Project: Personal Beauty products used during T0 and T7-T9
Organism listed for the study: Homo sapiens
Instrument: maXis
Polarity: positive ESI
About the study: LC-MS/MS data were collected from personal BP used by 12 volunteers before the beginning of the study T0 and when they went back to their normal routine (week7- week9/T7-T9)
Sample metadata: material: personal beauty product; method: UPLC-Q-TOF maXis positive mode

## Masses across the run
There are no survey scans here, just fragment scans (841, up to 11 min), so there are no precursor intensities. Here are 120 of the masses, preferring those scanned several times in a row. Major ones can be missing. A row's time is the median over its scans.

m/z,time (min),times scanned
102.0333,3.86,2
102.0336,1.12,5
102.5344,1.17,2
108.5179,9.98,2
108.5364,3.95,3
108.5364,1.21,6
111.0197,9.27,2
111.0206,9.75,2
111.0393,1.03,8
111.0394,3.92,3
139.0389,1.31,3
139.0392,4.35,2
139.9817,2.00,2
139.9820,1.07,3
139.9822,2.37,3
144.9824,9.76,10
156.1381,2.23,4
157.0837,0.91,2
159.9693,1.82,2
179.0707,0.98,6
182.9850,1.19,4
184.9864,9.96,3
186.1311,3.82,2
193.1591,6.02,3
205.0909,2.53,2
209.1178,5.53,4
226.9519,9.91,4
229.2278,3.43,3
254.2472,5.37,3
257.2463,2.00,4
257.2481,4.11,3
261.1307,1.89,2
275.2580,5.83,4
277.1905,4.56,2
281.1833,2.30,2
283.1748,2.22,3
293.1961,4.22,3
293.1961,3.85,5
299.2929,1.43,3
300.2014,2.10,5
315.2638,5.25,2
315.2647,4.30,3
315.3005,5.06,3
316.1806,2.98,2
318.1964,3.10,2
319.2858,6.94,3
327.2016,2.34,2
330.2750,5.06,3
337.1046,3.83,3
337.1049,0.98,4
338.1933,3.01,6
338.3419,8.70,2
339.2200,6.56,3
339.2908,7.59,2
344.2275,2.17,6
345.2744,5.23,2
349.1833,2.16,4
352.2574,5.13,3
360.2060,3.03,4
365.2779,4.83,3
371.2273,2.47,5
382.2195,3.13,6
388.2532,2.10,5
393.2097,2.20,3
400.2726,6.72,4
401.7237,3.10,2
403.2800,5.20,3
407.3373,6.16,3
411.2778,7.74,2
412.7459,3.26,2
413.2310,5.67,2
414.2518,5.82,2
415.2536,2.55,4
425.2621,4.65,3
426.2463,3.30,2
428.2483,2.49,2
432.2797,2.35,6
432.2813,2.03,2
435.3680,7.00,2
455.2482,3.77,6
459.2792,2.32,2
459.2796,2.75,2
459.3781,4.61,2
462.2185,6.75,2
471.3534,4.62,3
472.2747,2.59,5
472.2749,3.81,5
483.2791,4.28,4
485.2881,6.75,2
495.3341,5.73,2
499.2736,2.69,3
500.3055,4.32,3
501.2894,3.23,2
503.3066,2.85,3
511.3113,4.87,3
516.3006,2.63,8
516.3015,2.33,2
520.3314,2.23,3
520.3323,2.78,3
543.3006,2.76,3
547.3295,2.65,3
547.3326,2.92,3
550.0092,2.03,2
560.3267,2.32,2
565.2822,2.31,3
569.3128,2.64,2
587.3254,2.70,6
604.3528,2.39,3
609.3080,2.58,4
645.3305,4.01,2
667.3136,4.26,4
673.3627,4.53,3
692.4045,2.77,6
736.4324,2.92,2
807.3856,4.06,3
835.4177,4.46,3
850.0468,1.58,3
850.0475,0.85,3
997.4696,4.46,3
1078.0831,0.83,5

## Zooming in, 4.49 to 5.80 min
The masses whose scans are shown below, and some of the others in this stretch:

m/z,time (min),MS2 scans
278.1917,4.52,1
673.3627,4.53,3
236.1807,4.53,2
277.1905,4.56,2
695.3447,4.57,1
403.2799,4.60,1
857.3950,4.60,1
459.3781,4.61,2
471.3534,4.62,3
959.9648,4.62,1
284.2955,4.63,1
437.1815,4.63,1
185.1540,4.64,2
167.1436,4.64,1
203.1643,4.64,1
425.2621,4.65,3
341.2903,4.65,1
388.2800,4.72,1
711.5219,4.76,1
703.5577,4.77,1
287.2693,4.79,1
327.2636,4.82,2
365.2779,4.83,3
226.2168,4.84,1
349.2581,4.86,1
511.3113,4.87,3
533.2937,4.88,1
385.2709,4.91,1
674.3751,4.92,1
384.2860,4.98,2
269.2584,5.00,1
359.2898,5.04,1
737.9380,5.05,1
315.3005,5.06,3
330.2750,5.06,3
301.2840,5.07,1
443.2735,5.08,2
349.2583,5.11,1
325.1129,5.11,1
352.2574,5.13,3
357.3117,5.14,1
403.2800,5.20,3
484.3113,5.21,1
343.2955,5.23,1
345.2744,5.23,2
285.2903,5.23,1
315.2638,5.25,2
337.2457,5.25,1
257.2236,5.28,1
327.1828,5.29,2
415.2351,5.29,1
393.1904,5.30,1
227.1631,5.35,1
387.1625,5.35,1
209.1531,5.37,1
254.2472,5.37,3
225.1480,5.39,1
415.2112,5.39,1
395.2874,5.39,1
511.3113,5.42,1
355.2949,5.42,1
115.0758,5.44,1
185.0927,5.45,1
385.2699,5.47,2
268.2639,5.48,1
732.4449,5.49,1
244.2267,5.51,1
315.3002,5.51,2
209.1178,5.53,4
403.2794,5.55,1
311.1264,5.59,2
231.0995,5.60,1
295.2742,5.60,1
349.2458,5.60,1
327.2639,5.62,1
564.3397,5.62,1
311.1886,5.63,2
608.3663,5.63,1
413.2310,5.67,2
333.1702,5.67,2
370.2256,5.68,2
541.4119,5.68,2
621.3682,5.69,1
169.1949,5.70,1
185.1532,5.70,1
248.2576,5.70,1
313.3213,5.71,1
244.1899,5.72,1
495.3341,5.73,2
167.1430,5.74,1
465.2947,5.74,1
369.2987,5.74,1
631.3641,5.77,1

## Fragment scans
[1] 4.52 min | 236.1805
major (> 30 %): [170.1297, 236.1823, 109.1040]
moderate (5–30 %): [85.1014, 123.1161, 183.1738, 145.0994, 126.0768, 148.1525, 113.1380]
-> By mass alone: 85.1014 C6H13+.

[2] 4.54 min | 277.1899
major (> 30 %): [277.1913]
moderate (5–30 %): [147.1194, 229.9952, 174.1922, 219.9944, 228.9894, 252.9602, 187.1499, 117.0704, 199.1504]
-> By mass alone: 117.0704 C9H9+.

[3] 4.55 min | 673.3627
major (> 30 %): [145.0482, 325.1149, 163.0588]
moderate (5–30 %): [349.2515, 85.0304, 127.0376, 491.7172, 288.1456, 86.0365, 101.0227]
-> Tentative composition C30H57O16+. This scan alone may not settle the call.

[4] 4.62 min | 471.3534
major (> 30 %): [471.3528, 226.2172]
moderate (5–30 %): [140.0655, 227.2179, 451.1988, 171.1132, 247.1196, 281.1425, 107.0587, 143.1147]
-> Unknown.

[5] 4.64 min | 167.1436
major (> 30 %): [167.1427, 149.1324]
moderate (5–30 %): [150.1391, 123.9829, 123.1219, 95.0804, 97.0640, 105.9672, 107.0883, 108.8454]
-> The ion is C11H19O+. Possibly formed in the source.

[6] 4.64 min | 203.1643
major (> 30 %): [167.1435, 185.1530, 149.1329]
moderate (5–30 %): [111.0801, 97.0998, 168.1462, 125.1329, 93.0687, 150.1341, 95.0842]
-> Likely formula C11H22O3 ([M+H]+, ion C11H23O3+). Confidence 0.96.
Fragment ions: 93.0687 C7H9+ | 95.0842 C7H11+ | 97.0998 C7H13+ | 111.0801 C7H11O+ | 125.1329 C9H17+ loss of C2H6O3 | 149.1329 C11H17+ loss of 3 H2O | 167.1435 C11H19O+ loss of 2 H2O | 185.1530 C11H21O2+ loss of H2O
Chance of each structure for C11H22O3 [M+H]+: 0.17 3S-hydroxy-undecanoic acid, CCCCCCCCC(O)CC(=O)O | 0.03 4-hydroxy-undecanoic acid, CCCCCCCC(O)CCC(=O)O | 0.80 not listed

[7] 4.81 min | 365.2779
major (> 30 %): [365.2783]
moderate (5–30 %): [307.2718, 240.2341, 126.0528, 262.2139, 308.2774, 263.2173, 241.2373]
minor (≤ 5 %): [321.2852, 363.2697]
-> Lauramidopropyl betaine, CCCCCCCCCCCC(=O)NCCC[N+](C)(C)CC(=O)[O-] or a close isomer (C19H38N2O3, [M+Na]+). Confidence 0.91.
Fragment ions: 126.0528 C4H9NNaO2+ | 240.2341 C15H30NO+ | 321.2852 C18H38N2NaO+ loss of CO2 | 365.2783 C19H38N2NaO3+ (precursor)

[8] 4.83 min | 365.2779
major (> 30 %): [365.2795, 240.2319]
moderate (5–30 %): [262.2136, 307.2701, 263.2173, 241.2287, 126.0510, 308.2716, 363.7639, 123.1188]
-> Lauramidopropyl betaine, CCCCCCCCCCCC(=O)NCCC[N+](C)(C)CC(=O)[O-] or a close isomer (C19H38N2O3, [M+Na]+). Confidence 0.99.
Fragment ions: 126.0510 C4H9NNaO2+ | 240.2319 C15H30NO+ | 241.2287 C14H29N2O+ | 262.2136 C15H29NNaO+ | 307.2701 C17H36N2NaO+ loss of C2H2O2 | 365.2795 C19H38N2NaO3+ (precursor)

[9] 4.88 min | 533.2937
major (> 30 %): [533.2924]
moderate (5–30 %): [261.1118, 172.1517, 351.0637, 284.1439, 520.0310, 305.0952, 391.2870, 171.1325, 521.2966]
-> Tentative composition C24H46NaO11+. This ion alone may not settle the call.

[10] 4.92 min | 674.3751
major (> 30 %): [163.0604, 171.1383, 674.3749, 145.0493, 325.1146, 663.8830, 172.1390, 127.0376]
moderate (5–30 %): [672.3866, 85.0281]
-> Tentative composition C33H56NO13+. Confidence 0.59.
Fragment ions: 85.0281 C4H5O2+ | 127.0376 C6H7O3+ | 145.0493 C6H9O4+ | 163.0604 C6H11O5+ | 171.1383 C10H19O2+ | 325.1146 C12H21O10+ | 674.3749 C33H56NO13+ (precursor)
Chance of each structure for C33H52O13 [M+NH4]+: 0.12 Carumbelloside I, CC(=O)C1CCC2(O)C3CC=C4CC(OC5OC(COC6OC(CO)C(O)C(O)C6O)C(O)C(O)C5O)CCC4(C)C3CCC12C | 0.05 CC(=O)C1CCC2(O)C3CC=C4CC(OC5OC(CO)C(OC6OC(CO)C(O)C(O)C6O)C(O)C5O)CCC4(C)C3CCC12C | 0.83 not listed

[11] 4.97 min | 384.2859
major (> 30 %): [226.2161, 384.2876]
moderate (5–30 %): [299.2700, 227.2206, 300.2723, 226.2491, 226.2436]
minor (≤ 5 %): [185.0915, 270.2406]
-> Formula candidates: C20H38N3O4+, score 0.15.

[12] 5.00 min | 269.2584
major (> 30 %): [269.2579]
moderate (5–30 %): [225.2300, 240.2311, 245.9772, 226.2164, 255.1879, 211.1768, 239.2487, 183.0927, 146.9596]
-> Tentative composition C16H33N2O+. This ion alone may not settle the call.

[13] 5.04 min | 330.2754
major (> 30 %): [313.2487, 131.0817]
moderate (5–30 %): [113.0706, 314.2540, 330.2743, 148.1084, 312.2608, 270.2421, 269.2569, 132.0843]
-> Likely formula C17H35N3O3 ([M+H]+, ion C17H36N3O3+). Confidence 0.99.
Fragment ions: 113.0706 C5H9N2O+ | 131.0817 C5H11N2O2+ | 148.1084 C5H14N3O2+ | 269.2569 C16H33N2O+ loss of CH3NO2 | 270.2421 C16H32NO2+ loss of CH4N2O | 313.2487 C17H33N2O3+ loss of NH3 | 330.2743 C17H36N3O3+ (precursor)
Chance of each structure for C17H35N3O3 [M+H]+: 0.19 CCCCCCCCCCCC(=O)N(CCO)CCNC(N)=O (in silico) | 0.81 not listed

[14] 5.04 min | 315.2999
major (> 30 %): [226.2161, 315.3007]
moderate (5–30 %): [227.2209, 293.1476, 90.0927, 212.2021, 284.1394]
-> By mass alone: 90.0927 C4H12NO+. Formula candidates: C18H39N2O2+, score 0.10.

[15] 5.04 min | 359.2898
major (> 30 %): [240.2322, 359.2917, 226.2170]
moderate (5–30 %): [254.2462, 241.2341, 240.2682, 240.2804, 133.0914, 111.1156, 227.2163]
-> By mass alone: 111.1156 C8H15+. Formula candidates: C19H39N2O4+, score 0.31.

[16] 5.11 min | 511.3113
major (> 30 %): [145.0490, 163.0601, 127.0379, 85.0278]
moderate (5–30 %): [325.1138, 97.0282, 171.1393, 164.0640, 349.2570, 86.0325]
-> Tentatively CCCCCCCCCCCCOC1OC(CO)C(OC2OC(CO)C(O)C(O)C2O)C(O)C1O or a related isomer (C24H46O11, [M+H]+). Confidence 0.62.
Fragment ions: 85.0278 C4H5O2+ | 97.0282 C5H5O2+ | 127.0379 C6H7O3+ | 145.0490 C6H9O4+ | 163.0601 C6H11O5+ | 171.1393 C10H19O2+ | 325.1138 C12H21O10+ | 349.2570 C18H37O6+
Chance of each structure for C24H46O11 [M+H]+: 0.28 CCCCCCCCCCCCOC1OC(CO)C(OC2OC(CO)C(O)C(O)C2O)C(O)C1O | 0.16 CCCCCCCCCCCCOC1OC(COC2OC(CO)C(O)C(O)C2O)C(O)C(O)C1O | 0.04 CCCCCCCCCCCCOC1OC(CO)C(O)C(O)C1OC1OC(CO)C(O)C(O)C1O | 0.52 not listed

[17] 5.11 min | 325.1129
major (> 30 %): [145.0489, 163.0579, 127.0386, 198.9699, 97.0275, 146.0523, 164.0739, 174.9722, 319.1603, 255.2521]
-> Tentative composition C12H21O10+. Much of the strong signal is not assigned to this ion.

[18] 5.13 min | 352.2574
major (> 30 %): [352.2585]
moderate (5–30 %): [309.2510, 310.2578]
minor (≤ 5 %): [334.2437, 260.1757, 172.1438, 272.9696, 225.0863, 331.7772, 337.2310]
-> Appears at about the same time as scan 13, and together they fit one molecule, C17H35N3O3, as [M+H]+ there and [M+Na]+ here. That would make the ion C17H35N3NaO3+.
Fragment ions: 172.1438 C8H18N3O+ | 309.2510 C16H34N2NaO2+ loss of HNCO | 334.2437 C17H33N3NaO2+ loss of H2O | 352.2585 C17H35N3NaO3+ (precursor)

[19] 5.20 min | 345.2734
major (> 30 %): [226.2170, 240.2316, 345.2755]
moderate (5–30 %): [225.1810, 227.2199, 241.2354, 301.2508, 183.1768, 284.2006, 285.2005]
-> Formula candidates: C18H37N2O4+, score 0.10.

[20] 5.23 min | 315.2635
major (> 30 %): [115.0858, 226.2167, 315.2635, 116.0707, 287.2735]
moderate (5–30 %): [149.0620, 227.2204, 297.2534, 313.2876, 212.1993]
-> Tentative composition C17H35N2O3+. Confidence 0.60.
Fragment ions: 115.0858 C5H11N2O+ | 116.0707 C5H10NO2+ | 212.1993 C13H26NO+ | 226.2167 C14H28NO+ loss of C3H7NO2 | 297.2534 C17H33N2O2+ loss of H2O | 315.2635 C17H35N2O3+ (precursor)
Chance of each structure for C17H34N2O3 [M+H]+: 0.18 2-amino-5-(dodecanoylamino)pentanoic acid, CCCCCCCCCCCC(=O)NCCCC(N)C(=O)O | 0.12 Ornithine-C12:0, CCCCCCCCCCCC(=O)NC(CCCN)C(=O)O | 0.70 not listed

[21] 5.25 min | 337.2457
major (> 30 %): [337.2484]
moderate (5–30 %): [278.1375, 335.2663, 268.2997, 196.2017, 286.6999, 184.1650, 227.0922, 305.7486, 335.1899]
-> Tentative composition C17H34N2NaO3+. This ion alone may not settle the call.

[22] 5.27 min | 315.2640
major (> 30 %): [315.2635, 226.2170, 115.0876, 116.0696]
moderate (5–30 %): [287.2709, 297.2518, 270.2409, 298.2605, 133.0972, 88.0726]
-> Tentative composition C17H35N2O3+. Confidence 0.81.
Fragment ions: 115.0876 C5H11N2O+ | 116.0696 C5H10NO2+ | 133.0972 C5H13N2O2+ | 226.2170 C14H28NO+ loss of C3H7NO2 | 270.2409 C16H32NO2+ loss of CH3NO | 287.2709 C16H35N2O2+ loss of CO | 297.2518 C17H33N2O2+ loss of H2O | 315.2635 C17H35N2O3+ (precursor)
Chance of each structure for C17H34N2O3 [M+H]+: 0.19 2-amino-5-(dodecanoylamino)pentanoic acid, CCCCCCCCCCCC(=O)NCCCC(N)C(=O)O | 0.12 Ornithine-C12:0, CCCCCCCCCCCC(=O)NC(CCCN)C(=O)O | 0.69 not listed

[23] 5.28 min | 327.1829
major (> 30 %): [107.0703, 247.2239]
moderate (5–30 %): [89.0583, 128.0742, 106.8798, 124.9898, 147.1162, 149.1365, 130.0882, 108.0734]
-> Neutral losses: SO3 to 247.2239. By mass alone: 107.0703 C4H11O3+, 89.0583 C4H9O2+. Commonly read as 89.0583 (polyethylene glycol unit), though other structures fit.

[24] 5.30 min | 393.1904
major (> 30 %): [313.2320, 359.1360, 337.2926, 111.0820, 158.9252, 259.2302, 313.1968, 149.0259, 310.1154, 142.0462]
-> Tentative composition C16H34NaO7S+. This ion alone may not settle the call. Much of the strong signal is not assigned to this ion.

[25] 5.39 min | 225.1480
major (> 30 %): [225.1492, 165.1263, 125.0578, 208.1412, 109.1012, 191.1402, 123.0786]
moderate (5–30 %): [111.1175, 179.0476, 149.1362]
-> Tentative composition C13H21O3+. Much of the strong signal is not assigned to this ion.

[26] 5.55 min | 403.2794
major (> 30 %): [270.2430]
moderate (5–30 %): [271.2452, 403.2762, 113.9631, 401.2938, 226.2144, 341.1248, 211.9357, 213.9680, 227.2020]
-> Tentatively CCCCCCCCCCCC(=O)N(CCO)CCN(CC(=O)O)CC(=O)O or a related isomer (C20H38N2O6, [M+H]+). Confidence 0.68.
Fragment ions: 226.2144 C14H28NO+ | 227.2020 C14H27O2+ | 270.2430 C16H32NO2+ | 403.2762 C20H39N2O6+ (precursor)

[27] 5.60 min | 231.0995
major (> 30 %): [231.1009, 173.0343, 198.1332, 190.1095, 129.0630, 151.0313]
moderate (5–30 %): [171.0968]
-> The ion is C12H16NaO3+. This ion alone may not settle the call. Much of the strong signal is not assigned to this ion.

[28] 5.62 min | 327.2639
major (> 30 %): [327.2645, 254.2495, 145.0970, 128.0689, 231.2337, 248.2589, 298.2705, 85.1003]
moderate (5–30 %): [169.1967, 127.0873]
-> Tentative composition C18H35N2O3+.

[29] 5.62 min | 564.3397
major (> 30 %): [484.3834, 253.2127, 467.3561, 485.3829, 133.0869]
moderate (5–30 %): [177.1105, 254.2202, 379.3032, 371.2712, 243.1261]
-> Neutral losses: SO3 to 484.3834.

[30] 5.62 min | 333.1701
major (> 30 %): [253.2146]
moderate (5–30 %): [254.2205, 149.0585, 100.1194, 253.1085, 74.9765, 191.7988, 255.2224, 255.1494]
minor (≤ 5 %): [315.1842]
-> Tentatively C12-ae1s (tentative), CCCCCCCCCCCCOCCOS(=O)(=O)O or a related isomer (C14H30O5S, [M+Na]+). Confidence 0.59. Likely class: Organic sulfuric acids and derivatives. This scan alone may not settle the call.
Fragment ions: 253.1085 C10H21O5S+ loss of C4H9Na | 253.2146 C14H30NaO2+ loss of SO3

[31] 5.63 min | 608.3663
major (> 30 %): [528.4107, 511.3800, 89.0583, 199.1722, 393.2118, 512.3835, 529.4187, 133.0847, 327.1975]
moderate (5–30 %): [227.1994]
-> Neutral losses: SO3 to 528.4107. By mass alone: 89.0583 C4H9O2+. Commonly read as 89.0583 (polyethylene glycol unit), though other structures fit.

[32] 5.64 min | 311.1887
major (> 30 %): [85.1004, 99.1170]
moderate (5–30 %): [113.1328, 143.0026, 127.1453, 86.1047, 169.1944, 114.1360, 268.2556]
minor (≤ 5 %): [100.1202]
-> Appears at about the same time as scan 30, and the two masses fit one molecule, C14H30O5S, as [M+Na]+ there and [M+H]+ here. Tentatively C12-ae1s (tentative), CCCCCCCCCCCCOCCOS(=O)(=O)O or a related isomer (C14H30O5S, [M+H]+). This ion alone may not settle the call. Confidence 0.53.
Fragment ions: 85.1004 C6H13+ | 99.1170 C7H15+ | 113.1328 C8H17+ | 169.1944 C12H25+

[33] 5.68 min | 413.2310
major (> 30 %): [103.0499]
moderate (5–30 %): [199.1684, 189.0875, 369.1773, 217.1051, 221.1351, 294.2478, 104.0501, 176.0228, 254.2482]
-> By mass alone: 104.0501 C7H6N+.

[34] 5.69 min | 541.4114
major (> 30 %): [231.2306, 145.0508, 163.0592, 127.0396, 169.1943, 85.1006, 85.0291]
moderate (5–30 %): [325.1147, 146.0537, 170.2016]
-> By mass alone: 169.1943 C12H25+, 85.1006 C6H13+, 85.0291 C4H5O2+.

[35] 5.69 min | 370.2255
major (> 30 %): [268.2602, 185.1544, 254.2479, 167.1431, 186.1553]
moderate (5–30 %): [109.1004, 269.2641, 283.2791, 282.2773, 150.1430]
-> No confident match or formula.

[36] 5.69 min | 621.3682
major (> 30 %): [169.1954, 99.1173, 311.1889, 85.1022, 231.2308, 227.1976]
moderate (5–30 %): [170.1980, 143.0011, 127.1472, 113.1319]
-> Elutes with scan 30, and the two masses fit one molecule, C14H30O5S, as [M+Na]+ there and [2M+H]+ here. So this ion is probably C28H61O10S2+.
Fragment ions: 85.1022 C6H13+ | 99.1173 C7H15+ | 113.1319 C8H17+ | 127.1472 C9H19+ | 143.0011 C2H7O5S+ | 169.1954 C12H25+ | 231.2308 C14H31O2+ | 311.1889 C14H31O5S+

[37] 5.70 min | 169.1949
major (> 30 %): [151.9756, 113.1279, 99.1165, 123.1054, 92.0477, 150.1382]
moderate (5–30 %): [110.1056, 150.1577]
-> Tentative composition C12H25+. Much of the strong signal is not assigned to this ion.

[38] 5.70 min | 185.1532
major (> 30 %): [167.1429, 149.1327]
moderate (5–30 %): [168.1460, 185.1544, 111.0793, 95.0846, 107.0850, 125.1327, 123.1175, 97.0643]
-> The ion is C11H21O2+. Confidence 1.00. Likely class: Lactones.
Fragment ions: 95.0846 C7H11+ loss of C4H10O2 | 97.0643 C6H9O+ loss of C5H12O | 107.0850 C8H11+ | 111.0793 C7H11O+ loss of C4H10O | 123.1175 C9H15+ loss of C2H6O2 | 125.1327 C9H17+ loss of C2H4O2 | 149.1327 C11H17+ loss of 2 H2O | 167.1429 C11H19O+ loss of H2O | 185.1544 C11H21O2+ (precursor)

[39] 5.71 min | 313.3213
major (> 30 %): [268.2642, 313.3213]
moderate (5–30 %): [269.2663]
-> Neutral losses: C2H7N to 268.2642. Formula candidates: C19H41N2O+, score 0.41.

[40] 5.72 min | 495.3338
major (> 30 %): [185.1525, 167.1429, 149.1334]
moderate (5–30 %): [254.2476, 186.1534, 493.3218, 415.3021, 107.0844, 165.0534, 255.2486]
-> By mass alone: 149.1334 C11H17+.

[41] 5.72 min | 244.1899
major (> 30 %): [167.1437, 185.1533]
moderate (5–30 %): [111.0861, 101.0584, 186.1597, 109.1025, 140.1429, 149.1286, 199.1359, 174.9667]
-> Tentative composition C13H26NO3+. Confidence 0.64.
Fragment ions: 101.0584 C5H9O2+ | 109.1025 C8H13+ | 140.1429 C9H18N+ | 167.1437 C11H19O+ loss of C2H7NO2 | 185.1533 C11H21O2+ loss of C2H5NO

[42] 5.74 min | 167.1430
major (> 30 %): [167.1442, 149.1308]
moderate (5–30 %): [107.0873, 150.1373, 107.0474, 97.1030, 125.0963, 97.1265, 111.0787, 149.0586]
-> Likely formula C11H18O ([M+H]+, ion C11H19O+).

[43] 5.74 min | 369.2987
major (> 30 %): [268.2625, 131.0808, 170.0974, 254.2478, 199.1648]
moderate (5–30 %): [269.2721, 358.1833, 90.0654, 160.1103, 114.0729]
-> Tentative composition C22H41O4+. This scan alone may not settle the call. Much of the strong signal is not assigned to this ion.

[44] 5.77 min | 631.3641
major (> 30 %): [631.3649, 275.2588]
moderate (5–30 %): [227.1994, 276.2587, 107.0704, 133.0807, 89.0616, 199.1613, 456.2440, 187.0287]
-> By mass alone: 107.0704 C4H11O3+.

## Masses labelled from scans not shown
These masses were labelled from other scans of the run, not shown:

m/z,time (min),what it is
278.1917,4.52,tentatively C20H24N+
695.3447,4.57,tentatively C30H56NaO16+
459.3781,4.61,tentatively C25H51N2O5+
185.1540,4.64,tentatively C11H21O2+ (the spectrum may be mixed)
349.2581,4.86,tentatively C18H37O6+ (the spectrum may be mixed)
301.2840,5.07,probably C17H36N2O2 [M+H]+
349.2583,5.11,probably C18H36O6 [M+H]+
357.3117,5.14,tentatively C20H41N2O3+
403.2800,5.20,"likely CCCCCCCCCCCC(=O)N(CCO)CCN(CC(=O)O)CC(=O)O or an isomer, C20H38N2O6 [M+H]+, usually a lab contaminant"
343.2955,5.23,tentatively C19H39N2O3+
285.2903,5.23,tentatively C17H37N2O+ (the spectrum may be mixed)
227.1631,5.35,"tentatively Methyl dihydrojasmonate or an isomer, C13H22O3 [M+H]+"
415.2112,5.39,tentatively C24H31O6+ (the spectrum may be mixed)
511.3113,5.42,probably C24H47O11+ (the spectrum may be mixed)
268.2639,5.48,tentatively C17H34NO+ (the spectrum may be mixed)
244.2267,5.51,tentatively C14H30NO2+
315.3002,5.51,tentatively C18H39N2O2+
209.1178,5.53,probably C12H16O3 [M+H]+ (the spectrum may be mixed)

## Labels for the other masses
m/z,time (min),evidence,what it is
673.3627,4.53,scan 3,tentatively C30H57O16+
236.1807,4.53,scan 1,unknown
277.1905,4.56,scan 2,unknown
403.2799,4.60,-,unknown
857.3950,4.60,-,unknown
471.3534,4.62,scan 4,unknown
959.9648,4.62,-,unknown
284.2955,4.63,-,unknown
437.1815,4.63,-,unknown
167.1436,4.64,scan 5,probably C11H19O+
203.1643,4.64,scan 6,probably C11H22O3 [M+H]+
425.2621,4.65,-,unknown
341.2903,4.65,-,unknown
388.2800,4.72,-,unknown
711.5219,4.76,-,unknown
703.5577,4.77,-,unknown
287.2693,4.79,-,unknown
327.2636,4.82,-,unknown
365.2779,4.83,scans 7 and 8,"Lauramidopropyl betaine or an isomer, C19H38N2O3 [M+Na]+, usually a lab contaminant"
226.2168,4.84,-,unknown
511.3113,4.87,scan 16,"tentatively CCCCCCCCCCCCOC1OC(CO)C(OC2OC(CO)C(O)C(O)C2O)C(O)C1O or an isomer, C24H46O11 [M+H]+, usually a lab contaminant"
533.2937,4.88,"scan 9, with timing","probably [M+Na]+ of the molecule that gives 511.3113 (C24H46O11), usually a lab contaminant"
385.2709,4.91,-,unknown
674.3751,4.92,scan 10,tentatively C33H56NO13+
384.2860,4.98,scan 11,unknown
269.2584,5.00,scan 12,tentatively C16H33N2O+
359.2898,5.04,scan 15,unknown
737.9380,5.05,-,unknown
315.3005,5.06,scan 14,unknown
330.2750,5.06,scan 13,probably C17H35N3O3 [M+H]+
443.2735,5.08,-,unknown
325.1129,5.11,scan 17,tentatively C12H21O10+ (the spectrum may be mixed)
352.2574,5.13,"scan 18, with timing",probably [M+Na]+ of the molecule that gives 330.2750 (C17H35N3O3)
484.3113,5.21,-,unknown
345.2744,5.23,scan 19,unknown
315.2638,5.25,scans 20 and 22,tentatively C17H35N2O3+
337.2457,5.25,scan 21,tentatively C17H34N2NaO3+
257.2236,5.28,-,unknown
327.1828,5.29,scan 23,unknown
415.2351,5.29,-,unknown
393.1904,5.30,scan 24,tentatively C16H34NaO7S+ (the spectrum may be mixed)
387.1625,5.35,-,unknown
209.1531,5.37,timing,probably [M+H-H2O]+ of the molecule that gives 227.1631 (tentatively Methyl dihydrojasmonate or an isomer)
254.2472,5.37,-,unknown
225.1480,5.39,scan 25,tentatively C13H21O3+ (the spectrum may be mixed)
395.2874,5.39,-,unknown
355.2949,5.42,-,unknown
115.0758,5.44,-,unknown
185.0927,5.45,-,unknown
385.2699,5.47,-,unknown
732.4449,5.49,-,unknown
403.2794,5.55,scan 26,"tentatively CCCCCCCCCCCC(=O)N(CCO)CCN(CC(=O)O)CC(=O)O or an isomer, C20H38N2O6 [M+H]+, usually a lab contaminant"
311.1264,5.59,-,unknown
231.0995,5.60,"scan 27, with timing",probably [M+Na]+ of the molecule that gives 209.1178 (C12H16O3)
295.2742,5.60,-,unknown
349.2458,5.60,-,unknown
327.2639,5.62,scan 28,tentatively C18H35N2O3+
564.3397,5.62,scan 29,unknown
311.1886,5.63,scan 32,"tentatively C12-ae1s (tentative) or an isomer, C14H30O5S [M+H]+, usually a lab contaminant"
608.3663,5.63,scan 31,unknown
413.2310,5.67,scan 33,unknown
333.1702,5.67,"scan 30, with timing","probably [M+Na]+ of the molecule that gives 311.1886 (tentatively C12-ae1s (tentative) or an isomer), usually a lab contaminant"
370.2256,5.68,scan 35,unknown
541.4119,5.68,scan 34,unknown
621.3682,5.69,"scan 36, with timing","probably [2M+H]+ of the molecule that gives 311.1886 (tentatively C12-ae1s (tentative) or an isomer), usually a lab contaminant"
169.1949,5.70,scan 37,tentatively C12H25+ (the spectrum may be mixed)
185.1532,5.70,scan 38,C11H21O2+
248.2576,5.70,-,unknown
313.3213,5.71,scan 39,unknown
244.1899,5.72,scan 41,tentatively C13H26NO3+
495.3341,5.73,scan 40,unknown
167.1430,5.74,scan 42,probably C11H18O [M+H]+
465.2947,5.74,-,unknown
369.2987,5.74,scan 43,tentatively C22H41O4+ (the spectrum may be mixed)
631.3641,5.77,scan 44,unknown

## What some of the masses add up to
- At 4.87 min, 2 masses probably come from one molecule, tentatively CCCCCCCCCCCCOC1OC(CO)C(OC2OC(CO)C(O)C(O)C2O)C(O)C1O or an isomer (C24H46O11), usually a lab contaminant: 511.3113 [M+H]+ and 533.2937 [M+Na]+.
- At 5.06 min, 2 masses probably come from one molecule, C17H35N3O3: 330.2750 [M+H]+ and 352.2574 [M+Na]+.
- At 5.35 min, 2 masses probably come from one molecule, tentatively Methyl dihydrojasmonate or an isomer (C13H22O3): 227.1631 [M+H]+ and 209.1531 [M+H-H2O]+.
- At 5.53 min, 2 masses probably come from one molecule, C12H16O3: 209.1178 [M+H]+ and 231.0995 [M+Na]+.
- At 5.63 min, 3 masses probably come from one molecule, tentatively C12-ae1s (tentative) or an isomer (C14H30O5S), usually a lab contaminant: 311.1886 [M+H]+, 333.1702 [M+Na]+ and 621.3682 [2M+H]+.